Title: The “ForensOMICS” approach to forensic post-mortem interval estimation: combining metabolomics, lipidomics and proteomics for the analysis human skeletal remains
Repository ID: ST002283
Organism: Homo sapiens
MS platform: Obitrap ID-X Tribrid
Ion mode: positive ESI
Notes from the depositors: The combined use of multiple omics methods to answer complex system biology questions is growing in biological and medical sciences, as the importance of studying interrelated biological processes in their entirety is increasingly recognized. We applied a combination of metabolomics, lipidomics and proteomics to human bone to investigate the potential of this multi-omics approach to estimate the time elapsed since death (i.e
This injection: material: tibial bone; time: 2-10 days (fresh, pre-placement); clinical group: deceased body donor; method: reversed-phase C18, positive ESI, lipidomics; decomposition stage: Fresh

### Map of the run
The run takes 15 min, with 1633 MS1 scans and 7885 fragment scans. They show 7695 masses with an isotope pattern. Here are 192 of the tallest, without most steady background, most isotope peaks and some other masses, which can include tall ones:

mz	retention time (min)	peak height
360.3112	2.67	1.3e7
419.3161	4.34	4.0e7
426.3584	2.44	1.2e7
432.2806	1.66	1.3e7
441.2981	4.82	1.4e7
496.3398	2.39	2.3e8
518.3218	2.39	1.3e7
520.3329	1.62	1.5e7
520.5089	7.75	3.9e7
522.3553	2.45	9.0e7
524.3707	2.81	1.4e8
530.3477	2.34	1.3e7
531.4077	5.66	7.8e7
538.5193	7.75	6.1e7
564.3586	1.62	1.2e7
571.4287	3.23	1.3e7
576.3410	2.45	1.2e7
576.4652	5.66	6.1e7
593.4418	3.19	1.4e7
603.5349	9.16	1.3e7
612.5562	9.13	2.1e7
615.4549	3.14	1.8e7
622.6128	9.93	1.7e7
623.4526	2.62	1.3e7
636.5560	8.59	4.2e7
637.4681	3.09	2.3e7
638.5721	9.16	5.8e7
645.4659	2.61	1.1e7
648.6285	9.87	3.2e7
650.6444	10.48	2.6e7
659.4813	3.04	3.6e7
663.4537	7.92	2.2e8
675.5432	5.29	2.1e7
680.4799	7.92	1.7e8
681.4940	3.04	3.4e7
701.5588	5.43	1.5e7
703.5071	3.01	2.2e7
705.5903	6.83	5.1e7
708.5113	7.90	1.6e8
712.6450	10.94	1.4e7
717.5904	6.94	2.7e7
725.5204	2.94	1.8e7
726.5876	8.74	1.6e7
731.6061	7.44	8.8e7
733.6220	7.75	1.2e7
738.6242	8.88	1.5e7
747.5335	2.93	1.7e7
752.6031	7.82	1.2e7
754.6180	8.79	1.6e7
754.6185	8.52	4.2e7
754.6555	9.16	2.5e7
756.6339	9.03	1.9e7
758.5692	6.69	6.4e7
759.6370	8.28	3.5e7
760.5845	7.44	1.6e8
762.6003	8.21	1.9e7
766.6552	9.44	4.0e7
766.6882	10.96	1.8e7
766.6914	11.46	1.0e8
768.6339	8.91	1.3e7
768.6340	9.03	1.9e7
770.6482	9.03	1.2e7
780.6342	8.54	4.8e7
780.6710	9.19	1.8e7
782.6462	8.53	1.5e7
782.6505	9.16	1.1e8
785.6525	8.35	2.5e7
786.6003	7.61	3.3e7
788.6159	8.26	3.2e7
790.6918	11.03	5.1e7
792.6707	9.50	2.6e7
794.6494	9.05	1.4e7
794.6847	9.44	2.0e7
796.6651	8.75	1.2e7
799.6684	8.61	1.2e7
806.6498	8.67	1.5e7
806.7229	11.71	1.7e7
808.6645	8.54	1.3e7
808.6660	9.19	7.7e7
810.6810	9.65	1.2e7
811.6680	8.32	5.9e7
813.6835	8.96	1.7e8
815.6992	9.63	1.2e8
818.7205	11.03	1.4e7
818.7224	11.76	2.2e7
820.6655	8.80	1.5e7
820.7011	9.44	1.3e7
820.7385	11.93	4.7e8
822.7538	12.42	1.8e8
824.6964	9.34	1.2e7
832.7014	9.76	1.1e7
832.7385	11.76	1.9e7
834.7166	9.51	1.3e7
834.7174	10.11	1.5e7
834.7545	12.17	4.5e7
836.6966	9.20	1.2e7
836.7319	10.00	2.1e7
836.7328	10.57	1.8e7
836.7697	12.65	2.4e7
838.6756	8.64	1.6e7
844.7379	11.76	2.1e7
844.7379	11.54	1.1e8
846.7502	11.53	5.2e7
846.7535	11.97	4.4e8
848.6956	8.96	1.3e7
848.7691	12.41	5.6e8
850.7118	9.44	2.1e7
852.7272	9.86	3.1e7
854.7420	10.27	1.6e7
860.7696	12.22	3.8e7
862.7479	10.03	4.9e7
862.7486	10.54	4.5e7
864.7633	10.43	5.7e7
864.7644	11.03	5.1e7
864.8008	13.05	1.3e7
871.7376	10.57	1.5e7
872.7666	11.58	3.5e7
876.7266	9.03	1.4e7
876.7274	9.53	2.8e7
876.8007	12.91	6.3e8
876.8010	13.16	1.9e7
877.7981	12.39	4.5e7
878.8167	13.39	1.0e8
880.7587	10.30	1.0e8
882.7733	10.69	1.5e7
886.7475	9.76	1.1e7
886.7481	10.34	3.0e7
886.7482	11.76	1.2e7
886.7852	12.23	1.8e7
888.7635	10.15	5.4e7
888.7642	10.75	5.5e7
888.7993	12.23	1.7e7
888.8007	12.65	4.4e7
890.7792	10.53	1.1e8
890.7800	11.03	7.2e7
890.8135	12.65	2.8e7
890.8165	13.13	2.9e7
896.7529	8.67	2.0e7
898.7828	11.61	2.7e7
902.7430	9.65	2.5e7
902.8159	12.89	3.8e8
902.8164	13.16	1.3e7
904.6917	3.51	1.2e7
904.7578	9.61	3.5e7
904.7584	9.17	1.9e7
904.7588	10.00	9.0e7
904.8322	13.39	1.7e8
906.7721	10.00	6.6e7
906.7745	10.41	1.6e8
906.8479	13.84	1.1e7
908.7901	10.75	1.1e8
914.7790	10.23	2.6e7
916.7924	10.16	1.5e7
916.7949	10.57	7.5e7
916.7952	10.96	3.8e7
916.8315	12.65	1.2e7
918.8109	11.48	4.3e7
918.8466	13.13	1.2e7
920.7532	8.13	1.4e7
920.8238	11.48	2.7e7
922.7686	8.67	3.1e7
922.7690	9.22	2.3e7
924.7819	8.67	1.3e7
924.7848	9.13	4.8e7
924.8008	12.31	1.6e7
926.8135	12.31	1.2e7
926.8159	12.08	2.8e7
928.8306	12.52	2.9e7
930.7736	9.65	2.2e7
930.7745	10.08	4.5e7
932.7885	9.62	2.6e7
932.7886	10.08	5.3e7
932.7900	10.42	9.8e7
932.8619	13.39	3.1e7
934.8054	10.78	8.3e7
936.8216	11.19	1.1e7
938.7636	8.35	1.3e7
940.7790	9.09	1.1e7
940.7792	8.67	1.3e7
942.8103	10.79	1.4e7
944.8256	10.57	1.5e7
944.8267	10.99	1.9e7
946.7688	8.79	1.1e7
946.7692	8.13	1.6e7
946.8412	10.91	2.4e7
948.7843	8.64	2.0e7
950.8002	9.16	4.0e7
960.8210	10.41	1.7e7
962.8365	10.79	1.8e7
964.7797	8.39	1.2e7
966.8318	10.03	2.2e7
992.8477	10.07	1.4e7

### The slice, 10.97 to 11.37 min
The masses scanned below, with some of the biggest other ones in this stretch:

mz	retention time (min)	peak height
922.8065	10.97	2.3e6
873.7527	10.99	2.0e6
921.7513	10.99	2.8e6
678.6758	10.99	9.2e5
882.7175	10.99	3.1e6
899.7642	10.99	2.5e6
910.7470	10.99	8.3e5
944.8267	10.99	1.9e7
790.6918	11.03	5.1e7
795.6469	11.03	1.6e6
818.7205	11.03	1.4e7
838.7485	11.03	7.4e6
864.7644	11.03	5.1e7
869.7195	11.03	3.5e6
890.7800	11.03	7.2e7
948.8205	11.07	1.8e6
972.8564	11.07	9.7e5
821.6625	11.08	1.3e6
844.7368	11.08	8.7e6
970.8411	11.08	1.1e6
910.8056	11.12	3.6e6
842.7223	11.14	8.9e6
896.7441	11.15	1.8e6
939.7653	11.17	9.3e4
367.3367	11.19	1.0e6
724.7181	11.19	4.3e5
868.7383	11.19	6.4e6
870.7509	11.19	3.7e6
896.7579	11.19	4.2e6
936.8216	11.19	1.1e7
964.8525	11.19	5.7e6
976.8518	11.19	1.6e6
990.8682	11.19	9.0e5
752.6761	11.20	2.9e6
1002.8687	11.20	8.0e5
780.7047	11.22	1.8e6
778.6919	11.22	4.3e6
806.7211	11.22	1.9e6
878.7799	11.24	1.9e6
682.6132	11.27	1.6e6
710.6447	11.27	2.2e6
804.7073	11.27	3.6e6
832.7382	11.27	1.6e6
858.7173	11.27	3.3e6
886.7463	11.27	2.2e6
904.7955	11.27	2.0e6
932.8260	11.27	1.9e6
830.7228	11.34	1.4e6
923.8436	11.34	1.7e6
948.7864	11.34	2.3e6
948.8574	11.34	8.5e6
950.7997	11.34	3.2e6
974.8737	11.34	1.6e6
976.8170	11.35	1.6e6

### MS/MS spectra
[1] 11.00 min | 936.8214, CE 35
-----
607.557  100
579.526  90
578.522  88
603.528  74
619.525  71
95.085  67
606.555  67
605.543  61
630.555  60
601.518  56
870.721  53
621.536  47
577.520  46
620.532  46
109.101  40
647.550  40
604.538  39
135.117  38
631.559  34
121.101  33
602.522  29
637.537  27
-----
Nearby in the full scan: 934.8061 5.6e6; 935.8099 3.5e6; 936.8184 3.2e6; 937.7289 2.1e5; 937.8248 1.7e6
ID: Best ion formula, uncertain: C57H110NO8+. A better scan would help confirm this.

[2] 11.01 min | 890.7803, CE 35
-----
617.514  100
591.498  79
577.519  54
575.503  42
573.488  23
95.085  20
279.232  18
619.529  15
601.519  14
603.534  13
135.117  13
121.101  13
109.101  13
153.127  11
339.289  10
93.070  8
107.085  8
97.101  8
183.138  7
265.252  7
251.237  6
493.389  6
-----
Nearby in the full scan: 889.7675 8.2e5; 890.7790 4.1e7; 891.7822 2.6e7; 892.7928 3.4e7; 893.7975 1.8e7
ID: Best ion formula, uncertain: C55H104NO7+.
Assigned peaks: 619.529 C39H71O5+ | 617.514 C39H69O5+ | 603.534 C39H71O4+ | 601.519 C39H69O4+ | 591.498 C37H67O5+ | 577.519 C37H69O4+ | 575.503 C37H67O4+ | 573.488 C37H65O4+ | 493.389 C30H53O5+ | 339.289 C21H39O3+ | 279.232 C18H31O2+ | 265.252 C18H33O+ | 251.237 C17H31O+ | 183.138 C11H19O2+ | 153.127 C10H17O+ | 135.117 C10H15+ | 121.101 C9H13+ | 109.101 C8H13+ | 107.085 C8H11+ | 97.101 C7H13+ | 95.085 C7H11+ | 93.070 C7H9+

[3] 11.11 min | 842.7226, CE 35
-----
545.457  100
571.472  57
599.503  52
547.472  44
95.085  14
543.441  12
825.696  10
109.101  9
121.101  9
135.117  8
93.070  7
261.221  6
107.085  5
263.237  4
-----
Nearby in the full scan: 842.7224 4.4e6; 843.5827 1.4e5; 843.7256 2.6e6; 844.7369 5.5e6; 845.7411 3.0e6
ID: Lipid: TG 50:5 (C53H92O6, [M+NH4]+).
Assigned peaks: 825.696 C53H93O6+ loss of NH3 | 599.503 C39H67O4+ | 571.472 C37H63O4+ | 547.472 C35H63O4+ | 545.457 C35H61O4+ | 543.441 C35H59O4+ | 263.237 C18H31O+ | 261.221 C18H29O+ | 135.117 C10H15+ | 121.101 C9H13+ | 109.101 C8H13+ | 107.085 C8H11+ | 95.085 C7H11+ | 93.070 C7H9+

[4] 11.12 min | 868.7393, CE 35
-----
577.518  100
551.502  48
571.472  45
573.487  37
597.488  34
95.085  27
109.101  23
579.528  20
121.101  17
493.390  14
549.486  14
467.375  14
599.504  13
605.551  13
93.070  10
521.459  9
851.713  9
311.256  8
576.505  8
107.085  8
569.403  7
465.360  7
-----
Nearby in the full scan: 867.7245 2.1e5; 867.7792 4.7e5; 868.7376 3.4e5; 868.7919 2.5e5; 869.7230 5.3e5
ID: Level 3: TG 52:6 | C55H94O6 | [M+NH4]+. Sum composition; the individual chains are not resolved.
Assigned peaks: 851.713 C55H95O6+ loss of NH3 | 599.504 C39H67O4+ | 597.488 C39H65O4+ | 577.518 C37H69O4+ | 573.487 C37H65O4+ | 571.472 C37H63O4+ | 551.502 C35H67O4+ | 549.486 C35H65O4+ | 493.390 C33H51NO2+• | 467.375 C31H49NO2+• | 311.256 C19H35O3+ | 121.101 C9H13+ | 109.101 C8H13+ | 107.085 C8H11+ | 95.085 C7H11+ | 93.070 C7H9+

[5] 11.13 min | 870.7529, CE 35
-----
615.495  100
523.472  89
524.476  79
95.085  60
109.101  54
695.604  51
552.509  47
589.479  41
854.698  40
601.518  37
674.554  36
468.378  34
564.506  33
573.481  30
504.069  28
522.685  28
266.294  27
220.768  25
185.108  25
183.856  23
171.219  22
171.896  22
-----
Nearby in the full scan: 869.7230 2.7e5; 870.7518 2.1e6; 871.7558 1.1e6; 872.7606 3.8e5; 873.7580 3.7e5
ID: Composition C55H100NO6+; not identified further.
Assigned peaks: 615.495 C39H67O5+ | 601.518 C39H69O4+ | 589.479 C37H65O5+ | 523.472 C33H63O4+ | 109.101 C8H13+ | 95.085 C7H11+

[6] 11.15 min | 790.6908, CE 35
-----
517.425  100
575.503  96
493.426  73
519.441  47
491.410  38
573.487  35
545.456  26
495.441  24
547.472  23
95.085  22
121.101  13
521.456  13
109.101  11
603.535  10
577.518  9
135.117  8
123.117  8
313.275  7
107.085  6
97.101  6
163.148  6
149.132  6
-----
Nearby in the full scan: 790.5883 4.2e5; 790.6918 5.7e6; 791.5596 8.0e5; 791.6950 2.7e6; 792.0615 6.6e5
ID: triacylglycerol; TG 46:3; C49H88O6; [M+NH4]+.
Assigned peaks: 603.535 C39H71O4+ | 577.518 C37H69O4+ | 575.503 C37H67O4+ | 573.487 C37H65O4+ | 547.472 C35H63O4+ | 545.456 C35H61O4+ | 521.456 C33H61O4+ | 519.441 C33H59O4+ | 517.425 C33H57O4+ | 495.441 C31H59O4+ | 493.426 C31H57O4+ | 491.410 C31H55O4+ | 163.148 C12H19+ | 149.132 C11H17+ | 135.117 C10H15+ | 123.117 C9H15+ | 121.101 C9H13+ | 109.101 C8H13+ | 107.085 C8H11+ | 97.101 C7H13+ | 95.085 C7H11+

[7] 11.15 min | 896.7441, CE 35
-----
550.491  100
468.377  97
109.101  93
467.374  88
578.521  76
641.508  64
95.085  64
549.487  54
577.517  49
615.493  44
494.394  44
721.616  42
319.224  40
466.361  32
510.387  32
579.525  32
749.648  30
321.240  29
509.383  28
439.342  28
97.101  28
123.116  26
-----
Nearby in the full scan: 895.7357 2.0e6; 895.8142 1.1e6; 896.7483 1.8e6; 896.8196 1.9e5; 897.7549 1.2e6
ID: Fragments with one fitting formula: 123.116 C9H15+, 109.101 C8H13+, 97.101 C7H13+, 95.085 C7H11+.

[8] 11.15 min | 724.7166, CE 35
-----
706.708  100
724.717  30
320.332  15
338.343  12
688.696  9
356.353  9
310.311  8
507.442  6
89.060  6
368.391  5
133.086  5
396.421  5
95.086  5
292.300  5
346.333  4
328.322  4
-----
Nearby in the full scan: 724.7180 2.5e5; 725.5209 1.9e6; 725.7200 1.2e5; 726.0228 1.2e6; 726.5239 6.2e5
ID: Likely formula C46H93NO4 ([M+H]+, ion C46H94NO4+).
Assigned peaks: 724.717 C46H94NO4+ precursor | 706.708 C46H92NO3+ loss of H2O | 688.696 C46H90NO2+ loss of 2 H2O | 328.322 C20H42NO2+ | 320.332 C22H42N+ | 310.311 C20H40NO+ | 292.300 C20H38N+ | 95.086 C7H11+

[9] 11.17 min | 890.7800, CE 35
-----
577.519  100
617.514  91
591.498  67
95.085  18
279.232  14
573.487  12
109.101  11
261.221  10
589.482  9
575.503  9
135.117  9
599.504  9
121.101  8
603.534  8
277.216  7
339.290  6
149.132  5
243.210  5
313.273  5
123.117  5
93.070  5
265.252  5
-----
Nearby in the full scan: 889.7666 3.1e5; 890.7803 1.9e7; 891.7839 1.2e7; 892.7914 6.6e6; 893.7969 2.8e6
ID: Likely formula C55H100O7 ([M+NH4]+, ion C55H104NO7+).
Assigned peaks: 617.514 C39H69O5+ | 603.534 C39H71O4+ | 591.498 C37H67O5+ | 589.482 C37H65O5+ | 577.519 C37H69O4+ | 575.503 C37H67O4+ | 573.487 C37H65O4+ | 339.290 C21H39O3+ | 313.273 C19H37O3+ | 279.232 C18H31O2+ | 277.216 C18H29O2+ | 265.252 C18H33O+ | 261.221 C18H29O+ | 243.210 C18H27+ | 149.132 C11H17+ | 135.117 C10H15+ | 123.117 C9H15+ | 121.101 C9H13+ | 109.101 C8H13+ | 95.085 C7H11+ | 93.070 C7H9+

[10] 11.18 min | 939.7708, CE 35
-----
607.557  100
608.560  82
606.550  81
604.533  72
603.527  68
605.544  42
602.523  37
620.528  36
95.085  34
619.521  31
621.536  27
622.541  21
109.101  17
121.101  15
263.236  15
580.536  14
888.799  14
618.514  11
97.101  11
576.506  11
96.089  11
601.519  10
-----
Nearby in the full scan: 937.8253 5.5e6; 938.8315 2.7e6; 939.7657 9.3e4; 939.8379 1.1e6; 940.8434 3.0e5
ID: Fragments with one fitting formula: 121.101 C9H13+, 109.101 C8H13+, 97.101 C7H13+, 95.085 C7H11+. The spectrum may be mixed.

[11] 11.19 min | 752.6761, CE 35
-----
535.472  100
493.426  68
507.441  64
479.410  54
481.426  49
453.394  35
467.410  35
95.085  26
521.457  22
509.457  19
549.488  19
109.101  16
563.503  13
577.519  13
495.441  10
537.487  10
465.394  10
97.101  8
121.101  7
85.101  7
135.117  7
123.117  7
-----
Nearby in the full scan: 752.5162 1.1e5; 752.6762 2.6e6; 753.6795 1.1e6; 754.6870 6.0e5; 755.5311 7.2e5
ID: triacylglycerol; TG 43:1; C46H86O6; [M+NH4]+.
Assigned peaks: 577.519 C37H69O4+ | 563.503 C36H67O4+ | 549.488 C35H65O4+ | 537.487 C34H65O4+ | 535.472 C34H63O4+ | 521.457 C33H61O4+ | 509.457 C32H61O4+ | 507.441 C32H59O4+ | 495.441 C31H59O4+ | 493.426 C31H57O4+ | 481.426 C30H57O4+ | 479.410 C30H55O4+ | 467.410 C29H55O4+ | 465.394 C29H53O4+ | 453.394 C28H53O4+ | 135.117 C10H15+ | 123.117 C9H15+ | 121.101 C9H13+ | 109.101 C8H13+ | 97.101 C7H13+ | 95.085 C7H11+ | 85.101 C6H13+

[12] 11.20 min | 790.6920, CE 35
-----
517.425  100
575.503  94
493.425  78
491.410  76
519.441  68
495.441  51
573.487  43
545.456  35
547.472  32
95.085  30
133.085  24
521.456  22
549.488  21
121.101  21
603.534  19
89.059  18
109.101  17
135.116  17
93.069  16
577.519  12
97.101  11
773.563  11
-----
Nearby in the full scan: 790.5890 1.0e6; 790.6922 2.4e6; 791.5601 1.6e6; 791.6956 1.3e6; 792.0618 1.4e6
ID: triacylglycerol; TG 46:3; C49H88O6; [M+NH4]+.
Assigned peaks: 603.534 C39H71O4+ | 577.519 C37H69O4+ | 575.503 C37H67O4+ | 573.487 C37H65O4+ | 549.488 C35H65O4+ | 547.472 C35H63O4+ | 545.456 C35H61O4+ | 521.456 C33H61O4+ | 519.441 C33H59O4+ | 517.425 C33H57O4+ | 495.441 C31H59O4+ | 493.425 C31H57O4+ | 491.410 C31H55O4+ | 135.116 C10H15+ | 121.101 C9H13+ | 109.101 C8H13+ | 97.101 C7H13+ | 95.085 C7H11+ | 93.069 C7H9+

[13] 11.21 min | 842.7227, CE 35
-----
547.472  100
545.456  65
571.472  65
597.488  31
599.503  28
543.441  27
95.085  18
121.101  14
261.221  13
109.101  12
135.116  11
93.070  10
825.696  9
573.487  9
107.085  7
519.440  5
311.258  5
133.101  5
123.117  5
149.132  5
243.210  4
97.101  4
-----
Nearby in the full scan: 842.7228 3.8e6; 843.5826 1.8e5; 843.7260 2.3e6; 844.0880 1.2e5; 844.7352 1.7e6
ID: Level 3: TG 50:5 | C53H92O6 | [M+NH4]+. Sum composition; the individual chains are not resolved.
Assigned peaks: 825.696 C53H93O6+ loss of NH3 | 599.503 C39H67O4+ | 597.488 C39H65O4+ | 573.487 C37H65O4+ | 571.472 C37H63O4+ | 547.472 C35H63O4+ | 545.456 C35H61O4+ | 543.441 C35H59O4+ | 519.440 C33H59O4+ | 311.258 C19H35O3+ | 261.221 C18H29O+ | 243.210 C18H27+ | 149.132 C11H17+ | 135.116 C10H15+ | 133.101 C10H13+ | 123.117 C9H15+ | 121.101 C9H13+ | 109.101 C8H13+ | 107.085 C8H11+ | 97.101 C7H13+ | 95.085 C7H11+ | 93.070 C7H9+

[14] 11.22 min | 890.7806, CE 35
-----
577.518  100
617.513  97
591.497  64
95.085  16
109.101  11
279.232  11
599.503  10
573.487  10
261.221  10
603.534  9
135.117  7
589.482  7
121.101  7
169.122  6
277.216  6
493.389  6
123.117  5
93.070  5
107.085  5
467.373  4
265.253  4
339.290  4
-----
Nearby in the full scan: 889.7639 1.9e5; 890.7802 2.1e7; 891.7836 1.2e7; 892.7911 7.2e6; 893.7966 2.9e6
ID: [M+NH4]+ of C55H100O7. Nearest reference: TG 52:3;O; the fit is partial.
Assigned peaks: 617.513 C39H69O5+ | 603.534 C39H71O4+ | 591.497 C37H67O5+ | 577.518 C37H69O4+ | 573.487 C37H65O4+ | 339.290 C21H39O3+ | 279.232 C18H31O2+ | 265.253 C18H33O+ | 261.221 C18H29O+ | 135.117 C10H15+ | 121.101 C9H13+ | 109.101 C8H13+ | 95.085 C7H11+

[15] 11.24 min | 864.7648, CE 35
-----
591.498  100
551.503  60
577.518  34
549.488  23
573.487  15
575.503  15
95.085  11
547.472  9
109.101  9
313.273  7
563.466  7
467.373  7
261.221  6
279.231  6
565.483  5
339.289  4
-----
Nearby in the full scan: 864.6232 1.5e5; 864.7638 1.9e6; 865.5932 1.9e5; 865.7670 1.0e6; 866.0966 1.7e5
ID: Best ion formula, uncertain: C53H102NO7+.
Assigned peaks: 591.498 C37H67O5+ | 577.518 C37H69O4+ | 575.503 C37H67O4+ | 565.483 C35H65O5+ | 563.466 C35H63O5+ | 551.503 C35H67O4+ | 549.488 C35H65O4+ | 547.472 C35H63O4+ | 467.373 C28H51O5+ | 339.289 C21H39O3+ | 313.273 C19H37O3+ | 279.231 C18H31O2+ | 261.221 C18H29O+ | 109.101 C8H13+ | 95.085 C7H11+

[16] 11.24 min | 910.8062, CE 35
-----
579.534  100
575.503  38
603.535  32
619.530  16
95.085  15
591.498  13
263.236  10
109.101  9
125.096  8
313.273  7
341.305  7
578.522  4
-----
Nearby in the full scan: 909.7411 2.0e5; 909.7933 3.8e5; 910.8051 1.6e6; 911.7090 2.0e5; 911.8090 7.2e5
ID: Best ion formula, uncertain: C55H108NO8+.
Assigned peaks: 579.534 C37H71O4+ | 341.305 C21H41O3+ | 313.273 C19H37O3+ | 263.236 C18H31O+ | 125.096 C8H13O+ | 109.101 C8H13+ | 95.085 C7H11+

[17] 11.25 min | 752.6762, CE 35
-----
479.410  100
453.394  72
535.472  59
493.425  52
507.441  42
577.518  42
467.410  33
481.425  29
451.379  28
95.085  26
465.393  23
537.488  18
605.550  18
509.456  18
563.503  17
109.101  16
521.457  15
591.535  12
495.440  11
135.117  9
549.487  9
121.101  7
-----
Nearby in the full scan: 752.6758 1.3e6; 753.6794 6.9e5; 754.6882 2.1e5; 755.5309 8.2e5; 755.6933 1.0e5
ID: Lipid: TG 43:1 (C46H86O6, [M+NH4]+).
Assigned peaks: 605.550 C39H73O4+ | 591.535 C38H71O4+ | 577.518 C37H69O4+ | 563.503 C36H67O4+ | 549.487 C35H65O4+ | 537.488 C34H65O4+ | 535.472 C34H63O4+ | 521.457 C33H61O4+ | 509.456 C32H61O4+ | 507.441 C32H59O4+ | 495.440 C31H59O4+ | 493.425 C31H57O4+ | 481.425 C30H57O4+ | 479.410 C30H55O4+ | 467.410 C29H55O4+ | 465.393 C29H53O4+ | 453.394 C28H53O4+ | 451.379 C28H51O4+ | 135.117 C10H15+ | 121.101 C9H13+ | 109.101 C8H13+ | 95.085 C7H11+

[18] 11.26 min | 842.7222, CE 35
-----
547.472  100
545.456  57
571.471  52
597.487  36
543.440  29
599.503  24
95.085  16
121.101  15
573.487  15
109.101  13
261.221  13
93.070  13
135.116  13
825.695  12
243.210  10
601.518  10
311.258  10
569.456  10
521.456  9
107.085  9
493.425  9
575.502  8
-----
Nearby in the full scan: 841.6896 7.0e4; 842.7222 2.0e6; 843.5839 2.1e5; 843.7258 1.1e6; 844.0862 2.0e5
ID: Level 3: TG 50:5 | C53H92O6 | [M+NH4]+.
Assigned peaks: 825.695 C53H93O6+ loss of NH3 | 601.518 C39H69O4+ | 599.503 C39H67O4+ | 597.487 C39H65O4+ | 575.502 C37H67O4+ | 573.487 C37H65O4+ | 571.471 C37H63O4+ | 569.456 C37H61O4+ | 547.472 C35H63O4+ | 545.456 C35H61O4+ | 543.440 C35H59O4+ | 521.456 C33H61O4+ | 493.425 C31H57O4+ | 311.258 C19H35O3+ | 261.221 C18H29O+ | 243.210 C18H27+ | 135.116 C10H15+ | 121.101 C9H13+ | 109.101 C8H13+ | 107.085 C8H11+ | 95.085 C7H11+ | 93.070 C7H9+

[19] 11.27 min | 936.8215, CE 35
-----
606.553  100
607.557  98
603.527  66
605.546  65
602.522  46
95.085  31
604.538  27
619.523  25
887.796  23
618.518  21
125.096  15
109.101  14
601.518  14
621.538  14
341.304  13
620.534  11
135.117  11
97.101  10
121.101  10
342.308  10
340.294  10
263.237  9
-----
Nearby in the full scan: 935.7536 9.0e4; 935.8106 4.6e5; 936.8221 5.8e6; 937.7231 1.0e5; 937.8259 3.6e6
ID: Best ion formula, uncertain: C57H110NO8+.

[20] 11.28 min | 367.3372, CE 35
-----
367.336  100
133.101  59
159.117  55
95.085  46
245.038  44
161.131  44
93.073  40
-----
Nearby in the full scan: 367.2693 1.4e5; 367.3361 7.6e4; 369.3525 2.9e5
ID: Tentatively 4beta-hydroxy-cholesterol (LMST01010014), CC(C)CCCC(C)C1CCC2C3CC=C4C(O)C(O)CCC4(C)C3CCC12C or a related isomer (C27H46O2, [M+H-2H2O]+). A better scan would help confirm this. The spectrum may be mixed.
Possible structures for C27H46O2 [M+H-2H2O]+ (probability): 7% 4beta-hydroxy-cholesterol (LMST01010014), CC(C)CCCC(C)C1CCC2C3CC=C4C(O)C(O)CCC4(C)C3CCC12C | 3% CC(C)CCCC(C)C1CCC2C3CC=C4CC(O)CCC4(C)C3CC(O)C12C | 90% none of these
Assigned peaks: 367.336 C27H43+ precursor | 161.131 C12H17+ | 159.117 C12H15+ | 133.101 C10H13+ | 95.085 C7H11+

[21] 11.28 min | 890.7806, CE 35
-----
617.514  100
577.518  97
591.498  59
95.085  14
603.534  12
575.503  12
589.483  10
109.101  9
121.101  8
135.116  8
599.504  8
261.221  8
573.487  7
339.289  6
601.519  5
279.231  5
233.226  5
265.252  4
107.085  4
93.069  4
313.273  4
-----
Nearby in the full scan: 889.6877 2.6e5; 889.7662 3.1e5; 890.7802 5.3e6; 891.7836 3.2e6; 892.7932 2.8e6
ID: Likely formula C55H100O7 ([M+NH4]+, ion C55H104NO7+).
Assigned peaks: 617.514 C39H69O5+ | 603.534 C39H71O4+ | 601.519 C39H69O4+ | 591.498 C37H67O5+ | 589.483 C37H65O5+ | 577.518 C37H69O4+ | 575.503 C37H67O4+ | 573.487 C37H65O4+ | 339.289 C21H39O3+ | 313.273 C19H37O3+ | 279.231 C18H31O2+ | 265.252 C18H33O+ | 261.221 C18H29O+ | 233.226 C17H29+ | 135.116 C10H15+ | 121.101 C9H13+ | 109.101 C8H13+ | 107.085 C8H11+ | 95.085 C7H11+ | 93.069 C7H9+

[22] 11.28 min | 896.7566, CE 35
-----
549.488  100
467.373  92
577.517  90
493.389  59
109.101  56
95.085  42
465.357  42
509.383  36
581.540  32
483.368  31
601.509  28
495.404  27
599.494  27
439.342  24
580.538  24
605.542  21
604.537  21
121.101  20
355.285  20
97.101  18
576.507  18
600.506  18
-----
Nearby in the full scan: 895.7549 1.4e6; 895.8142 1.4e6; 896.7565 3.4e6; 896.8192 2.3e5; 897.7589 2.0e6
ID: Fragments with one fitting formula: 121.101 C9H13+, 109.101 C8H13+, 97.101 C7H13+, 95.085 C7H11+.

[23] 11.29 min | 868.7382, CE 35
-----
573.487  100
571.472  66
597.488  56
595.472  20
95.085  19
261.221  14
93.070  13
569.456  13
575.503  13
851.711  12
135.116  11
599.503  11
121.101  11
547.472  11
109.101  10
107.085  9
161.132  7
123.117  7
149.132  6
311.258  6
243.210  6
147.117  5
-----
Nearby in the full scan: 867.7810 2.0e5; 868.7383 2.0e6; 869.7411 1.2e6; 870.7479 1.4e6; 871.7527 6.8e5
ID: Lipid: TG 52:6 (C55H94O6, [M+NH4]+).
Assigned peaks: 851.711 C55H95O6+ loss of NH3 | 599.503 C39H67O4+ | 597.488 C39H65O4+ | 595.472 C39H63O4+ | 575.503 C37H67O4+ | 573.487 C37H65O4+ | 571.472 C37H63O4+ | 569.456 C37H61O4+ | 547.472 C35H63O4+ | 311.258 C19H35O3+ | 261.221 C18H29O+ | 243.210 C18H27+ | 161.132 C12H17+ | 149.132 C11H17+ | 147.117 C11H15+ | 135.116 C10H15+ | 123.117 C9H15+ | 121.101 C9H13+ | 109.101 C8H13+ | 107.085 C8H11+ | 95.085 C7H11+ | 93.070 C7H9+

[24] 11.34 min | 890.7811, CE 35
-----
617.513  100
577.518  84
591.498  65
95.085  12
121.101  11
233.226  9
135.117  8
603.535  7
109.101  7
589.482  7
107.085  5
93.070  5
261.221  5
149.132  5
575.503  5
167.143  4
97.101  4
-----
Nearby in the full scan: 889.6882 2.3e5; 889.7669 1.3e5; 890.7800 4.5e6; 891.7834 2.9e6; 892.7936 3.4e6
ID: [M+NH4]+ of C55H100O7. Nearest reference: TG 52:3;O; the fit is partial.
Assigned peaks: 617.513 C39H69O5+ | 603.535 C39H71O4+ | 591.498 C37H67O5+ | 577.518 C37H69O4+ | 575.503 C37H67O4+ | 261.221 C18H29O+ | 135.117 C10H15+ | 121.101 C9H13+ | 109.101 C8H13+ | 95.085 C7H11+

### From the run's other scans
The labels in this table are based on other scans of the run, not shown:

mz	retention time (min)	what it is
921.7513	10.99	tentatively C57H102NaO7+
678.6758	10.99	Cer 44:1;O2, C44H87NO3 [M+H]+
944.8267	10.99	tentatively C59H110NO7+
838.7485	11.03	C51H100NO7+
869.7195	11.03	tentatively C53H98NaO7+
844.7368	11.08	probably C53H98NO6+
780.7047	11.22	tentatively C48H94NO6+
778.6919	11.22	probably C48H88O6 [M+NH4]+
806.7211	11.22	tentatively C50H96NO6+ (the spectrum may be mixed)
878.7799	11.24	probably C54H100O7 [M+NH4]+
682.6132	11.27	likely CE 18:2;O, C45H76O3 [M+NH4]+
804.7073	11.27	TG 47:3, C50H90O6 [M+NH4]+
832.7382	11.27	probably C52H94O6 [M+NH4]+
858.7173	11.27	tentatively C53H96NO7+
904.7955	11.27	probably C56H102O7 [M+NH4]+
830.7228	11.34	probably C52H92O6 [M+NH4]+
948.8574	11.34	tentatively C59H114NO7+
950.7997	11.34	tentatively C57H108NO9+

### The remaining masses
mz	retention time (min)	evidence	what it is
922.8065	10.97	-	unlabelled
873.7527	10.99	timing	probably [M+H]+ of the molecule that gives 890.7800 (tentatively TG 52:3;O or an isomer)
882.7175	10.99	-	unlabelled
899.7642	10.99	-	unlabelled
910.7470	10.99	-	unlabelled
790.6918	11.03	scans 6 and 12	TG 46:3, C49H88O6 [M+NH4]+
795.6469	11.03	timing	probably [M+Na]+ of the molecule that gives 790.6918 (TG 46:3)
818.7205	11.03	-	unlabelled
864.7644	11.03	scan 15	tentatively C53H102NO7+
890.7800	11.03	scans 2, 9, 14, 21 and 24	tentatively TG 52:3;O or an isomer, C55H100O7 [M+NH4]+
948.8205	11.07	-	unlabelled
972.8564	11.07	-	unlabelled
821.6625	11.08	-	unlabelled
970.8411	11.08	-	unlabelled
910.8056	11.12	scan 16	tentatively C55H108NO8+
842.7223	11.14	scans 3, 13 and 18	TG 50:5, C53H92O6 [M+NH4]+
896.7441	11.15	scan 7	unlabelled
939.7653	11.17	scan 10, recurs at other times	unlabelled (perhaps background, or a peak's tail)
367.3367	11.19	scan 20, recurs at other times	tentatively 4beta-hydroxy-cholesterol (LMST01010014) or an isomer, C27H46O2 [M+H-2H2O]+ (the spectrum may be mixed) (perhaps background, or a peak's tail)
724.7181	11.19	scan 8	probably C46H93NO4 [M+H]+
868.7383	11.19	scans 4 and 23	TG 52:6, C55H94O6 [M+NH4]+
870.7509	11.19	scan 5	C55H100NO6+
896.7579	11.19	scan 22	unlabelled
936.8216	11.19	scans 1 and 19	tentatively C57H110NO8+
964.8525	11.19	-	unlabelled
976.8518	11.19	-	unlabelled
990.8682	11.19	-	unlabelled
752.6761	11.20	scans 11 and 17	TG 43:1, C46H86O6 [M+NH4]+
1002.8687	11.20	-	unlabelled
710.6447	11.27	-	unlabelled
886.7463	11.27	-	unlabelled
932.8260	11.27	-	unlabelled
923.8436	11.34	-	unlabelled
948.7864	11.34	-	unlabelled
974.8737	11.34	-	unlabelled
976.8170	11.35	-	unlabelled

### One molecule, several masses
- At 11.03 min, 2 masses probably come from one molecule, TG 46:3 (C49H88O6): 790.6918 [M+NH4]+ and 795.6469 [M+Na]+.
- At 11.03 min, 2 masses probably come from one molecule, tentatively TG 52:3;O or an isomer (C55H100O7): 890.7800 [M+NH4]+ and 873.7527 [M+H]+.